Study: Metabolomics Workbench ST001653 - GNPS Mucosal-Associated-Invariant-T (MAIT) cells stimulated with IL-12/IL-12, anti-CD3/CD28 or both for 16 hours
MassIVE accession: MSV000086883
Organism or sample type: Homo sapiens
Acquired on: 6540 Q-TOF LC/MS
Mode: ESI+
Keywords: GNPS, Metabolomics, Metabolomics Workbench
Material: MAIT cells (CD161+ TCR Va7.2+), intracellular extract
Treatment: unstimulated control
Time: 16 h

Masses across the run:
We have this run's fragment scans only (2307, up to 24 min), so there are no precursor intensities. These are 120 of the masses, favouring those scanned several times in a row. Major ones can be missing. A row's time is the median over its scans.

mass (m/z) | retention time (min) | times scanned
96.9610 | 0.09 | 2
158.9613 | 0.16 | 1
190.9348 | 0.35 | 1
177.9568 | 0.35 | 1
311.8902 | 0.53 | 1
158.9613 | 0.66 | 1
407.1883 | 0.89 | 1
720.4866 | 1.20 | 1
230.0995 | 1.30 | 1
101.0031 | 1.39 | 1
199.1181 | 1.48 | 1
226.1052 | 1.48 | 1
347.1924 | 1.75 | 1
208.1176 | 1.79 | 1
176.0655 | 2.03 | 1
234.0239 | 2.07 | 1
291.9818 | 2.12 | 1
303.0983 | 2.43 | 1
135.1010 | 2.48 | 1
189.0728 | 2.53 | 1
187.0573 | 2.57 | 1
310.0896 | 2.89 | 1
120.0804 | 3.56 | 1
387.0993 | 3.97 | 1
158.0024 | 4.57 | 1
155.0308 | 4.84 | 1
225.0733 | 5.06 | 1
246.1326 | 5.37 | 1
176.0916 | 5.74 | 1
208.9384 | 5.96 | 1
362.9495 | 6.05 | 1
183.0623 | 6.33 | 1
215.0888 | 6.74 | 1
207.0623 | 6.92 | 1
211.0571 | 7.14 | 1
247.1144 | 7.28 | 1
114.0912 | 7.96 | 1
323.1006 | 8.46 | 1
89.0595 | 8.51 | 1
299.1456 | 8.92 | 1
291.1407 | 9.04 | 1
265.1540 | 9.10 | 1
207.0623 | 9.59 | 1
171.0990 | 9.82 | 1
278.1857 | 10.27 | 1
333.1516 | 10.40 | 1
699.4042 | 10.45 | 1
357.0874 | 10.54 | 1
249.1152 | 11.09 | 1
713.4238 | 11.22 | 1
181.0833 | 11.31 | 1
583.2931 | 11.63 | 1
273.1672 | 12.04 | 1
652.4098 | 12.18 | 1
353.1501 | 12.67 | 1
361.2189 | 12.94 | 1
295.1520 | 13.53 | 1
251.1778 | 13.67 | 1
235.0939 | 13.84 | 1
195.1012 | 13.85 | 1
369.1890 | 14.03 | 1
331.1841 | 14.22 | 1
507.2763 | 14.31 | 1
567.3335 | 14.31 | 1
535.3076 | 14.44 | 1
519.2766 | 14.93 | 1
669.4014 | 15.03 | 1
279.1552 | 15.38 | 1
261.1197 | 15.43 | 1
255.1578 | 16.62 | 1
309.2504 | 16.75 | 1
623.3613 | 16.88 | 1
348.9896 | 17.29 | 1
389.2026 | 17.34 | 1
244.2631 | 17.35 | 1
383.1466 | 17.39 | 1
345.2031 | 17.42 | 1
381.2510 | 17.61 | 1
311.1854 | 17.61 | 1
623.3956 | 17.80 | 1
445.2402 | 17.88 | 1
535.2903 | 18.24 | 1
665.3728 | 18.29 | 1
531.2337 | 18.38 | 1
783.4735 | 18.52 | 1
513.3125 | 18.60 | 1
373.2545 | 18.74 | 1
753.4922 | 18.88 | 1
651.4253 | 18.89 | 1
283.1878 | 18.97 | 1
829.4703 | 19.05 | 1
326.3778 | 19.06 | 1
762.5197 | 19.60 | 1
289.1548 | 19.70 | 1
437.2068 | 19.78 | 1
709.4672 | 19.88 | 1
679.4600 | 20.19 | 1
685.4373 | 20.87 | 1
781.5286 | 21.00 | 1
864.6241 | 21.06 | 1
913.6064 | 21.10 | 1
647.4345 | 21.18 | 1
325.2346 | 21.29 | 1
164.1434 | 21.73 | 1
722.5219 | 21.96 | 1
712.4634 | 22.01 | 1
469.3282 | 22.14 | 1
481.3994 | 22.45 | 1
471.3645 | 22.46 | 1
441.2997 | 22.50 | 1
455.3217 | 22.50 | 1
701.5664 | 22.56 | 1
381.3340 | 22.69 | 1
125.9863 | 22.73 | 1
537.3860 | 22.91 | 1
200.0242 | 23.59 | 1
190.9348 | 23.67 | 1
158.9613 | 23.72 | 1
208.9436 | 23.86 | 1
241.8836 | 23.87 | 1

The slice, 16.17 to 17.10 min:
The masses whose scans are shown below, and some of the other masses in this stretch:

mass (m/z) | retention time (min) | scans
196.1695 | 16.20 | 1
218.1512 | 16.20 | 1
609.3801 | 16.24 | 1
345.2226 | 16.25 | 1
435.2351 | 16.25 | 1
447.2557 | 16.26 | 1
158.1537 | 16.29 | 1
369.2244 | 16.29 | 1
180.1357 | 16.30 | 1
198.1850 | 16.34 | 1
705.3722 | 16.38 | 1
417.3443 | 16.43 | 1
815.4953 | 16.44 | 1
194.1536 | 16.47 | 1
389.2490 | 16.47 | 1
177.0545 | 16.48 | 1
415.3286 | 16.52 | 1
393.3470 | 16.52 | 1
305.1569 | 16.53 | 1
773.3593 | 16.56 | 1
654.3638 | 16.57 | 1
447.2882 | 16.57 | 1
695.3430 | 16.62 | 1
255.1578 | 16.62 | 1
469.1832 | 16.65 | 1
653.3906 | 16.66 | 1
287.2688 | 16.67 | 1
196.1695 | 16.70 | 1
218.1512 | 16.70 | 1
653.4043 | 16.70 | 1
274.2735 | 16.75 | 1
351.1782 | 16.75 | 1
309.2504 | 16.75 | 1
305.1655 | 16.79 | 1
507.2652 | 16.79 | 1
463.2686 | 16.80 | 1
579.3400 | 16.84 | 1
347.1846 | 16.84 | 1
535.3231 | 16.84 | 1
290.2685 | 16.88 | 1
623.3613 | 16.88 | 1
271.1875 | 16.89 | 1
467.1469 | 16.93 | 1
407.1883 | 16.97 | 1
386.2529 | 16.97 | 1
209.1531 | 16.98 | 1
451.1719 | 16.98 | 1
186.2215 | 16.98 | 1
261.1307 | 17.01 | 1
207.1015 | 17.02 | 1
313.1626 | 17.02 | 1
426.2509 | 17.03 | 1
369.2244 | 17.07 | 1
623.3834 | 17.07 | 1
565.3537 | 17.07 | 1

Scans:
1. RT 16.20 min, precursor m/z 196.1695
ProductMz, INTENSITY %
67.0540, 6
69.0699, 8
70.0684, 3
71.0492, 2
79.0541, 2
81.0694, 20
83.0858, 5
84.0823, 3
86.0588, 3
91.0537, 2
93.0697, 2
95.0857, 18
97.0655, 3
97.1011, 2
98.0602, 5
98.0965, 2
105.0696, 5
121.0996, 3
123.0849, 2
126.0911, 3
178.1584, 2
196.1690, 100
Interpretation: Ion formula C12H22NO+; adduct and structure open.
Peaks: m/z 67.0540 C5H7+; m/z 69.0699 C5H9+; m/z 71.0492 C4H7O+; m/z 79.0541 C6H7+; m/z 81.0694 C6H9+; m/z 83.0858 C6H11+; m/z 91.0537 C7H7+; m/z 93.0697 C7H9+; m/z 95.0857 C7H11+; m/z 97.0655 C6H9O+ loss of C6H13N; m/z 97.1011 C7H13+ loss of C5H9NO; m/z 98.0602 C5H8NO+ loss of C7H14; m/z 98.0965 C6H12N+ loss of C6H10O; m/z 105.0696 C8H9+; m/z 126.0911 C7H12NO+ loss of C5H10; m/z 178.1584 C12H20N+ loss of H2O; m/z 196.1690 precursor

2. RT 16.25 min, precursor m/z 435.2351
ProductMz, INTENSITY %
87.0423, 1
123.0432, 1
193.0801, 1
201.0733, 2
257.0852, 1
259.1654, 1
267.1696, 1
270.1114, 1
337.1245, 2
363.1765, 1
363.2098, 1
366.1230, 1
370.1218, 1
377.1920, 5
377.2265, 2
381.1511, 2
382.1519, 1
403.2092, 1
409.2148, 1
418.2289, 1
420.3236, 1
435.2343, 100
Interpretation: Best ion formula, uncertain: C22H36NaO7+.

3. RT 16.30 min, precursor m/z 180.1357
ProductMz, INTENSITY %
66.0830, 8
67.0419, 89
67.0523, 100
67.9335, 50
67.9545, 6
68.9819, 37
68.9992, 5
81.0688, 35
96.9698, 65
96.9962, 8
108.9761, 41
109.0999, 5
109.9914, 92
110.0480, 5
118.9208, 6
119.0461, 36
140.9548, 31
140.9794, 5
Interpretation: Best ion formula, uncertain: C9H19NNaO+. This ion alone may not settle the call. Some main peaks are unassigned, so the spectrum may be mixed.

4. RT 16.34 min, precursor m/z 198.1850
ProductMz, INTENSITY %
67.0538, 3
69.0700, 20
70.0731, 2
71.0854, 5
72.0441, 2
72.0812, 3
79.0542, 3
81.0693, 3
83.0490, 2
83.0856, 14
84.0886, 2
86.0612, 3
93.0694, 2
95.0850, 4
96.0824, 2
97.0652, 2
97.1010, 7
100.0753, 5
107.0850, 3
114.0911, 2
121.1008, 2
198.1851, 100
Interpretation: Ion formula C12H24NO+; adduct and structure open.
Peaks: m/z 67.0538 C5H7+; m/z 69.0700 C5H9+; m/z 71.0854 C5H11+; m/z 72.0441 C3H6NO+; m/z 72.0812 C4H10N+; m/z 79.0542 C6H7+; m/z 81.0693 C6H9+; m/z 83.0490 C5H7O+; m/z 83.0856 C6H11+; m/z 93.0694 C7H9+; m/z 95.0850 C7H11+; m/z 97.0652 C6H9O+; m/z 97.1010 C7H13+; m/z 100.0753 C5H10NO+ loss of C7H14; m/z 107.0850 C8H11+; m/z 114.0911 C6H12NO+ loss of C6H12; m/z 121.1008 C9H13+; m/z 198.1851 precursor

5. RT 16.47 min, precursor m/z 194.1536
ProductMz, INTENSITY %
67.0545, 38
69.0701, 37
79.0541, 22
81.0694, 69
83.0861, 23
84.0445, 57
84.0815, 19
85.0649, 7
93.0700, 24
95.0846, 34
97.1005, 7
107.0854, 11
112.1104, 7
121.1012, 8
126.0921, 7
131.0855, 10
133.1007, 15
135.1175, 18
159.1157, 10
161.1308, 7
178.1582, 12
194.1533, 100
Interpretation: Ion formula C12H20NO+; adduct and structure open.
Peaks: m/z 67.0545 C5H7+; m/z 69.0701 C5H9+; m/z 79.0541 C6H7+; m/z 81.0694 C6H9+; m/z 83.0861 C6H11+; m/z 84.0445 C4H6NO+; m/z 84.0815 C5H10N+; m/z 85.0649 C5H9O+; m/z 93.0700 C7H9+; m/z 95.0846 C7H11+ loss of C5H9NO; m/z 97.1005 C7H13+ loss of C5H7NO; m/z 107.0854 C8H11+ loss of C4H9NO; m/z 121.1012 C9H13+ loss of C3H7NO; m/z 131.0855 C10H11+; m/z 133.1007 C10H13+ loss of C2H7NO; m/z 135.1175 C10H15+ loss of C2H5NO; m/z 159.1157 C12H15+ loss of H2O + NH3; m/z 194.1533 precursor

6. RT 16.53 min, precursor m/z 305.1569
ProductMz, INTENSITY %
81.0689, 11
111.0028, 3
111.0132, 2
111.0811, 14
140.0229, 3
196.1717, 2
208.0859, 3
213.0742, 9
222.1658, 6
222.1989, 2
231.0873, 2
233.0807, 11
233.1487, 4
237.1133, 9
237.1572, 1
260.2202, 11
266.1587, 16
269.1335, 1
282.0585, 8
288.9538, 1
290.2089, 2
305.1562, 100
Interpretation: Small ions: 111.0811 C7H11O+, 81.0689 C6H9+. No formula scored well. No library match.

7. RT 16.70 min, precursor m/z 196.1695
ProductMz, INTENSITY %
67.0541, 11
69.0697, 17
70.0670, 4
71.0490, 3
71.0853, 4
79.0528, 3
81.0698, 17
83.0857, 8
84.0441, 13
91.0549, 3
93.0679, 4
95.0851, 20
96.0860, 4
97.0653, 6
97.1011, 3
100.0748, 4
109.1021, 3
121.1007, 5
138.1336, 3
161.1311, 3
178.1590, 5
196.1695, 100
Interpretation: Ion formula C12H22NO+; adduct and structure open.
Peaks: m/z 67.0541 C5H7+; m/z 69.0697 C5H9+; m/z 71.0490 C4H7O+; m/z 71.0853 C5H11+; m/z 81.0698 C6H9+; m/z 83.0857 C6H11+; m/z 84.0441 C4H6NO+; m/z 91.0549 C7H7+; m/z 95.0851 C7H11+; m/z 97.0653 C6H9O+ loss of C6H13N; m/z 97.1011 C7H13+ loss of C5H9NO; m/z 100.0748 C5H10NO+ loss of C7H12; m/z 121.1007 C9H13+ loss of C3H9NO; m/z 178.1590 C12H20N+ loss of H2O; m/z 196.1695 precursor

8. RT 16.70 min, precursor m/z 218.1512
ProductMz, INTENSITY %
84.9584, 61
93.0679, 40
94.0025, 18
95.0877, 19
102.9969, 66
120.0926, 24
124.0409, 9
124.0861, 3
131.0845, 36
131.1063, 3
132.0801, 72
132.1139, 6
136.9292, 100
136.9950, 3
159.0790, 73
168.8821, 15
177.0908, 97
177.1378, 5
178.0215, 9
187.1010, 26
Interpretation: Ion formula C12H21NNaO+; adduct and structure open. This ion alone may not settle the call. Some main peaks are unassigned, so the spectrum may be mixed.

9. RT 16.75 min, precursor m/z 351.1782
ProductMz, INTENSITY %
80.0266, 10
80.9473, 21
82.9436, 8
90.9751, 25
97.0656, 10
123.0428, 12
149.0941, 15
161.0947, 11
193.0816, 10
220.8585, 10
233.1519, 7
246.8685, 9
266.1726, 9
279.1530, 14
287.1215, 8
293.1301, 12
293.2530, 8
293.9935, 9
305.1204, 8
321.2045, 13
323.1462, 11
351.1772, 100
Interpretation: Best ion formula, uncertain: C17H28NaO6+. This spectrum alone may not be enough to confirm it.

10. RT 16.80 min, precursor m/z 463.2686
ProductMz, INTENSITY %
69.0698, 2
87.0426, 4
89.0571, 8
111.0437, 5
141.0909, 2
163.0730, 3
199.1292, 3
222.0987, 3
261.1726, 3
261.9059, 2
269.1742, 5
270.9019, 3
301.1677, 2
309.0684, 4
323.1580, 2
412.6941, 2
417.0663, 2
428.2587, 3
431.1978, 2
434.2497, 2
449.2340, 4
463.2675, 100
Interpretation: Small ions: 141.0909 C8H13O2+, 69.0698 C5H9+. No formula scored well. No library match.

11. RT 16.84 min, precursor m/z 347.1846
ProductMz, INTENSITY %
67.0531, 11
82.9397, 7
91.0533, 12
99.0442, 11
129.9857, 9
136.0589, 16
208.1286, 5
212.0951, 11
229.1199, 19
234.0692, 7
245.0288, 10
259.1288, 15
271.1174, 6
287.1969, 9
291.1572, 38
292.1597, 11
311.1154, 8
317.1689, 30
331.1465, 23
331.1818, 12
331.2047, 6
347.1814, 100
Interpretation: Small ions: 99.0442 C5H7O2+, 91.0533 C7H7+, 67.0531 C5H7+. Commonly read as 91.0533 (benzyl or tropylium), though other structures fit. No formula scored well. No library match.

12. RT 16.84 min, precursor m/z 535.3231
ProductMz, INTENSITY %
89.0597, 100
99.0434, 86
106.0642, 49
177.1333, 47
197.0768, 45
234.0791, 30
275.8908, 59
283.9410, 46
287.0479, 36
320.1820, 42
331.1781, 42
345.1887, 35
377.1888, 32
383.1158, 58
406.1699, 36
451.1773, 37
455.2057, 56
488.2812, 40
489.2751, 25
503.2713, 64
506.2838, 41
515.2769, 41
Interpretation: Small ions: 106.0642 C7H8N+, 89.0597 C4H9O2+. Commonly read as 89.0597 (polyethylene glycol unit), though other structures fit. No formula scored well. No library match.

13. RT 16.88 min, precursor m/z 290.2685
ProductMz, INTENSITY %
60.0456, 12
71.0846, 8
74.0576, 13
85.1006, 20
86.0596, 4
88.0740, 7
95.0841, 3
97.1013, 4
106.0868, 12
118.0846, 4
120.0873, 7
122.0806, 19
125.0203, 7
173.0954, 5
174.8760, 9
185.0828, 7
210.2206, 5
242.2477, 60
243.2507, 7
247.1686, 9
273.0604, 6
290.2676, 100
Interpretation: Best ion formula, uncertain: C16H36NO3+.
Peaks: m/z 71.0846 C5H11+; m/z 85.1006 C6H13+; m/z 86.0596 C4H8NO+; m/z 97.1013 C7H13+; m/z 106.0868 C4H12NO2+; m/z 122.0806 C4H12NO3+; m/z 210.2206 C14H28N+; m/z 242.2477 C15H32NO+ loss of CH4O2; m/z 290.2676 precursor

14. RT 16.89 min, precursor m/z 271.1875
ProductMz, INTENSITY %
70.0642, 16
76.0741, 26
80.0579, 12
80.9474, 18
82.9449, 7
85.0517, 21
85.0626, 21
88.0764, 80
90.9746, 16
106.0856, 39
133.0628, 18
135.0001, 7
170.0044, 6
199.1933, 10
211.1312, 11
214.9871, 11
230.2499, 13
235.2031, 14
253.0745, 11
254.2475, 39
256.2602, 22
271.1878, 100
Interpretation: Small ions: 106.0856 C4H12NO2+, 70.0642 C4H8N+. Commonly read as 70.0642 (proline immonium), though other structures fit. No formula scored well. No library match.

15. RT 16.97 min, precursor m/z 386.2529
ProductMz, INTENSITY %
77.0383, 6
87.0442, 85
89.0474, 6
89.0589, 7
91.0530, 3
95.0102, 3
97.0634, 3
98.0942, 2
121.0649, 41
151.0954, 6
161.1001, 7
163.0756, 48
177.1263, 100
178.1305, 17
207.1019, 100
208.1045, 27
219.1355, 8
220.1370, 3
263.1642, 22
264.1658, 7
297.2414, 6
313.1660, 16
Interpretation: Likely Cc1cc(CCC(=O)OCCOCCOCCO)cc(C(C)(C)C)c1O (C20H32O6, [M+NH4]+).
Structure candidates for C20H32O6 [M+NH4]+, most likely first: Cc1cc(CCC(=O)OCCOCCOCCO)cc(C(C)(C)C)c1O, p=0.78; other, p=0.22
Peaks: m/z 77.0383 C6H5+ phenyl; m/z 87.0442 C4H7O2+; m/z 89.0589 C4H9O2+; m/z 121.0649 C8H9O+; m/z 151.0954 C6H15O4+; m/z 163.0756 C10H11O2+; m/z 177.1263 C12H17O+; m/z 207.1019 C12H15O3+; m/z 297.2414 C18H33O3+ loss of C2H3NO3

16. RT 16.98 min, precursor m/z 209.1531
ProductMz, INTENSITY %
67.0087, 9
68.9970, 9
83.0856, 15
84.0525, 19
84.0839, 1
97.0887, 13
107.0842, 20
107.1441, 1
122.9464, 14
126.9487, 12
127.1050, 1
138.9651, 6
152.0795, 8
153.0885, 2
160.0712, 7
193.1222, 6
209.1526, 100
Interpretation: Best ion formula, uncertain: C13H21O2+. A better scan would help confirm this.

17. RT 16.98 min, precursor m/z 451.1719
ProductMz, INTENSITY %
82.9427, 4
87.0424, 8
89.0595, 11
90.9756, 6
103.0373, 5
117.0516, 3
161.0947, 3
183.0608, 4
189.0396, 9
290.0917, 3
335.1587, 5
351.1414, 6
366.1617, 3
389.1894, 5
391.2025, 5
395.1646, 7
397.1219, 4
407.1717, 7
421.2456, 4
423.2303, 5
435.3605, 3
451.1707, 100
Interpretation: Small ions: 89.0595 C4H9O2+. Commonly read as 89.0595 (polyethylene glycol unit), though other structures fit. No formula scored well. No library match.

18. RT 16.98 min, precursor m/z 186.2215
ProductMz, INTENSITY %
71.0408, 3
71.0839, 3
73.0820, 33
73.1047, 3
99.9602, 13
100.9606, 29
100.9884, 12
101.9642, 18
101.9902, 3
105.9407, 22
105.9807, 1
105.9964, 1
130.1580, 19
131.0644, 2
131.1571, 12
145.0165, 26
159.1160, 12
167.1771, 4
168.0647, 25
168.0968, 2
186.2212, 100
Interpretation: Best ion formula, uncertain: C12H28N+. Some main peaks are unassigned, so the spectrum may be mixed.

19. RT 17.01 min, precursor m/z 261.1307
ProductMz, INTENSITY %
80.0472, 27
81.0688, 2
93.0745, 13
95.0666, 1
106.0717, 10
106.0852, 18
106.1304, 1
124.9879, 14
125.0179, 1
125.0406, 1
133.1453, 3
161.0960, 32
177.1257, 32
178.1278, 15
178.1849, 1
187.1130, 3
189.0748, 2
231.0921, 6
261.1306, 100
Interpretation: Small ions: 106.0852 C4H12NO2+, 81.0688 C6H9+. No formula scored well. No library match.

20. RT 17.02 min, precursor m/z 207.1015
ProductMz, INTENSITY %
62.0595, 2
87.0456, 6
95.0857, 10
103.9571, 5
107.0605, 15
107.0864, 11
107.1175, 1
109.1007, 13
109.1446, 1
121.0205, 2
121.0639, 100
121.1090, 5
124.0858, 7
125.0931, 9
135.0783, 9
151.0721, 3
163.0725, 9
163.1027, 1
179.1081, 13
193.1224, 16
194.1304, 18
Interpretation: Best ion formula, uncertain: C12H15O3+.
Peaks: m/z 95.0857 C7H11+; m/z 109.1007 C8H13+ loss of C4H2O3; m/z 121.0639 C8H9O+ loss of C4H6O2

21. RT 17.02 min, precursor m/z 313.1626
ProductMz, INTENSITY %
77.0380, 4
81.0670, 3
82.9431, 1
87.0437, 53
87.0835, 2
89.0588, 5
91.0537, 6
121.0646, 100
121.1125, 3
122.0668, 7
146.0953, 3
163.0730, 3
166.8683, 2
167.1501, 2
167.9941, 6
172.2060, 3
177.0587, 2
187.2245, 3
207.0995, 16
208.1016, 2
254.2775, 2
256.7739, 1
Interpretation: Best ion formula, uncertain: C14H26NaO6+. This spectrum alone may not be enough to confirm it.
Peaks: m/z 87.0437 C4H7O2+; m/z 89.0588 C4H9O2+; m/z 91.0537 C7H7+; m/z 121.0646 C8H9O+; m/z 207.0995 C10H16NaO3+

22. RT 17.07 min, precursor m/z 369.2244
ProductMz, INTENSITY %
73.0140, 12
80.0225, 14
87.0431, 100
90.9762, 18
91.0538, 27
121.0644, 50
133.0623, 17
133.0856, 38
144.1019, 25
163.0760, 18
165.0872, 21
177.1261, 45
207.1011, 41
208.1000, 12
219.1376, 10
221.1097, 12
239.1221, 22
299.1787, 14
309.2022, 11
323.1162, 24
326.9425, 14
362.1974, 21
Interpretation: Mass differences fit C2H4O2 to 309.2022. Small ions: 144.1019 C7H14NO2+, 91.0538 C7H7+, 87.0431 C4H7O2+. Commonly read as 91.0538 (benzyl or tropylium), though other structures fit. No formula scored well. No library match.

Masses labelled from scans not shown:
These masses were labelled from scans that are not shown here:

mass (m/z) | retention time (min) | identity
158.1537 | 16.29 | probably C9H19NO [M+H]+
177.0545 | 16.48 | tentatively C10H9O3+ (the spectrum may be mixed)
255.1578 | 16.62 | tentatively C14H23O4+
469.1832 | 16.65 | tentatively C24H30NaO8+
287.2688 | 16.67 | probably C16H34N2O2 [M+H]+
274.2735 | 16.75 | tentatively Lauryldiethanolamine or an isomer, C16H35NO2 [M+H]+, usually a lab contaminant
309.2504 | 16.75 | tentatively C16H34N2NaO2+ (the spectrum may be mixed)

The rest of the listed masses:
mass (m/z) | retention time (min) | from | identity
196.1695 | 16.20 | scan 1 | C12H22NO+
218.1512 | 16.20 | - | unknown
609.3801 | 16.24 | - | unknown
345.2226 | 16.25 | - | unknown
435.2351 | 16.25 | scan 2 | tentatively C22H36NaO7+
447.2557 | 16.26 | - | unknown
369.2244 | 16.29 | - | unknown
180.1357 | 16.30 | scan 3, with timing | probably [M+Na]+ of the molecule that gives 158.1537 (C9H19NO)
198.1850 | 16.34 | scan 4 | C12H24NO+
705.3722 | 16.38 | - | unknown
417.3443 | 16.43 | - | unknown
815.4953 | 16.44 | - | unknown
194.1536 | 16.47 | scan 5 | C12H20NO+
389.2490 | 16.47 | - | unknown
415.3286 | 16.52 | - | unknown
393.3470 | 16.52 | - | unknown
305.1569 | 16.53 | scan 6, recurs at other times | unknown (perhaps background, or a peak's tail)
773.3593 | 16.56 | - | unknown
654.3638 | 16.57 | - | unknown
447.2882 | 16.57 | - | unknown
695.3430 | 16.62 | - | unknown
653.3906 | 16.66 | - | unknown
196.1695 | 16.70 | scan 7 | C12H22NO+
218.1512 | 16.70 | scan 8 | probably C12H21NNaO+ (the spectrum may be mixed)
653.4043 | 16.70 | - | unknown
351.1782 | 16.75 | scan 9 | tentatively C17H28NaO6+
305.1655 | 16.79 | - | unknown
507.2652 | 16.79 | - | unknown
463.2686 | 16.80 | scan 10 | unknown
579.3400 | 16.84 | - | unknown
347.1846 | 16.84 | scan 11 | unknown
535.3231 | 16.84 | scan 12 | unknown
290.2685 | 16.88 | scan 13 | tentatively C16H36NO3+
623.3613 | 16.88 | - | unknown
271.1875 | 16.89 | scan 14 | unknown
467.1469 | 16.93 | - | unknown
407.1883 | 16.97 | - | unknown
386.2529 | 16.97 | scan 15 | likely Cc1cc(CCC(=O)OCCOCCOCCO)cc(C(C)(C)C)c1O, C20H32O6 [M+NH4]+, usually a lab contaminant
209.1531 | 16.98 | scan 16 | tentatively C13H21O2+
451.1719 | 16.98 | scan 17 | unknown
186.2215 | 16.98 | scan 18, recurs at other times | tentatively C12H28N+ (the spectrum may be mixed) (perhaps background, or a peak's tail)
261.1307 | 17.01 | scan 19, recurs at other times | unknown (perhaps background, or a peak's tail)
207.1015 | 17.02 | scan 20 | tentatively C12H15O3+
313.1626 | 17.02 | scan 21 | tentatively C14H26NaO6+
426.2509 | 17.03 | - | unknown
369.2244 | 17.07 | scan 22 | unknown
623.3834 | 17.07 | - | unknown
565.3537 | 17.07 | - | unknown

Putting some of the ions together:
- At 16.29 min, 2 masses probably come from one molecule, C9H19NO: 158.1537 [M+H]+ and 180.1357 [M+Na]+.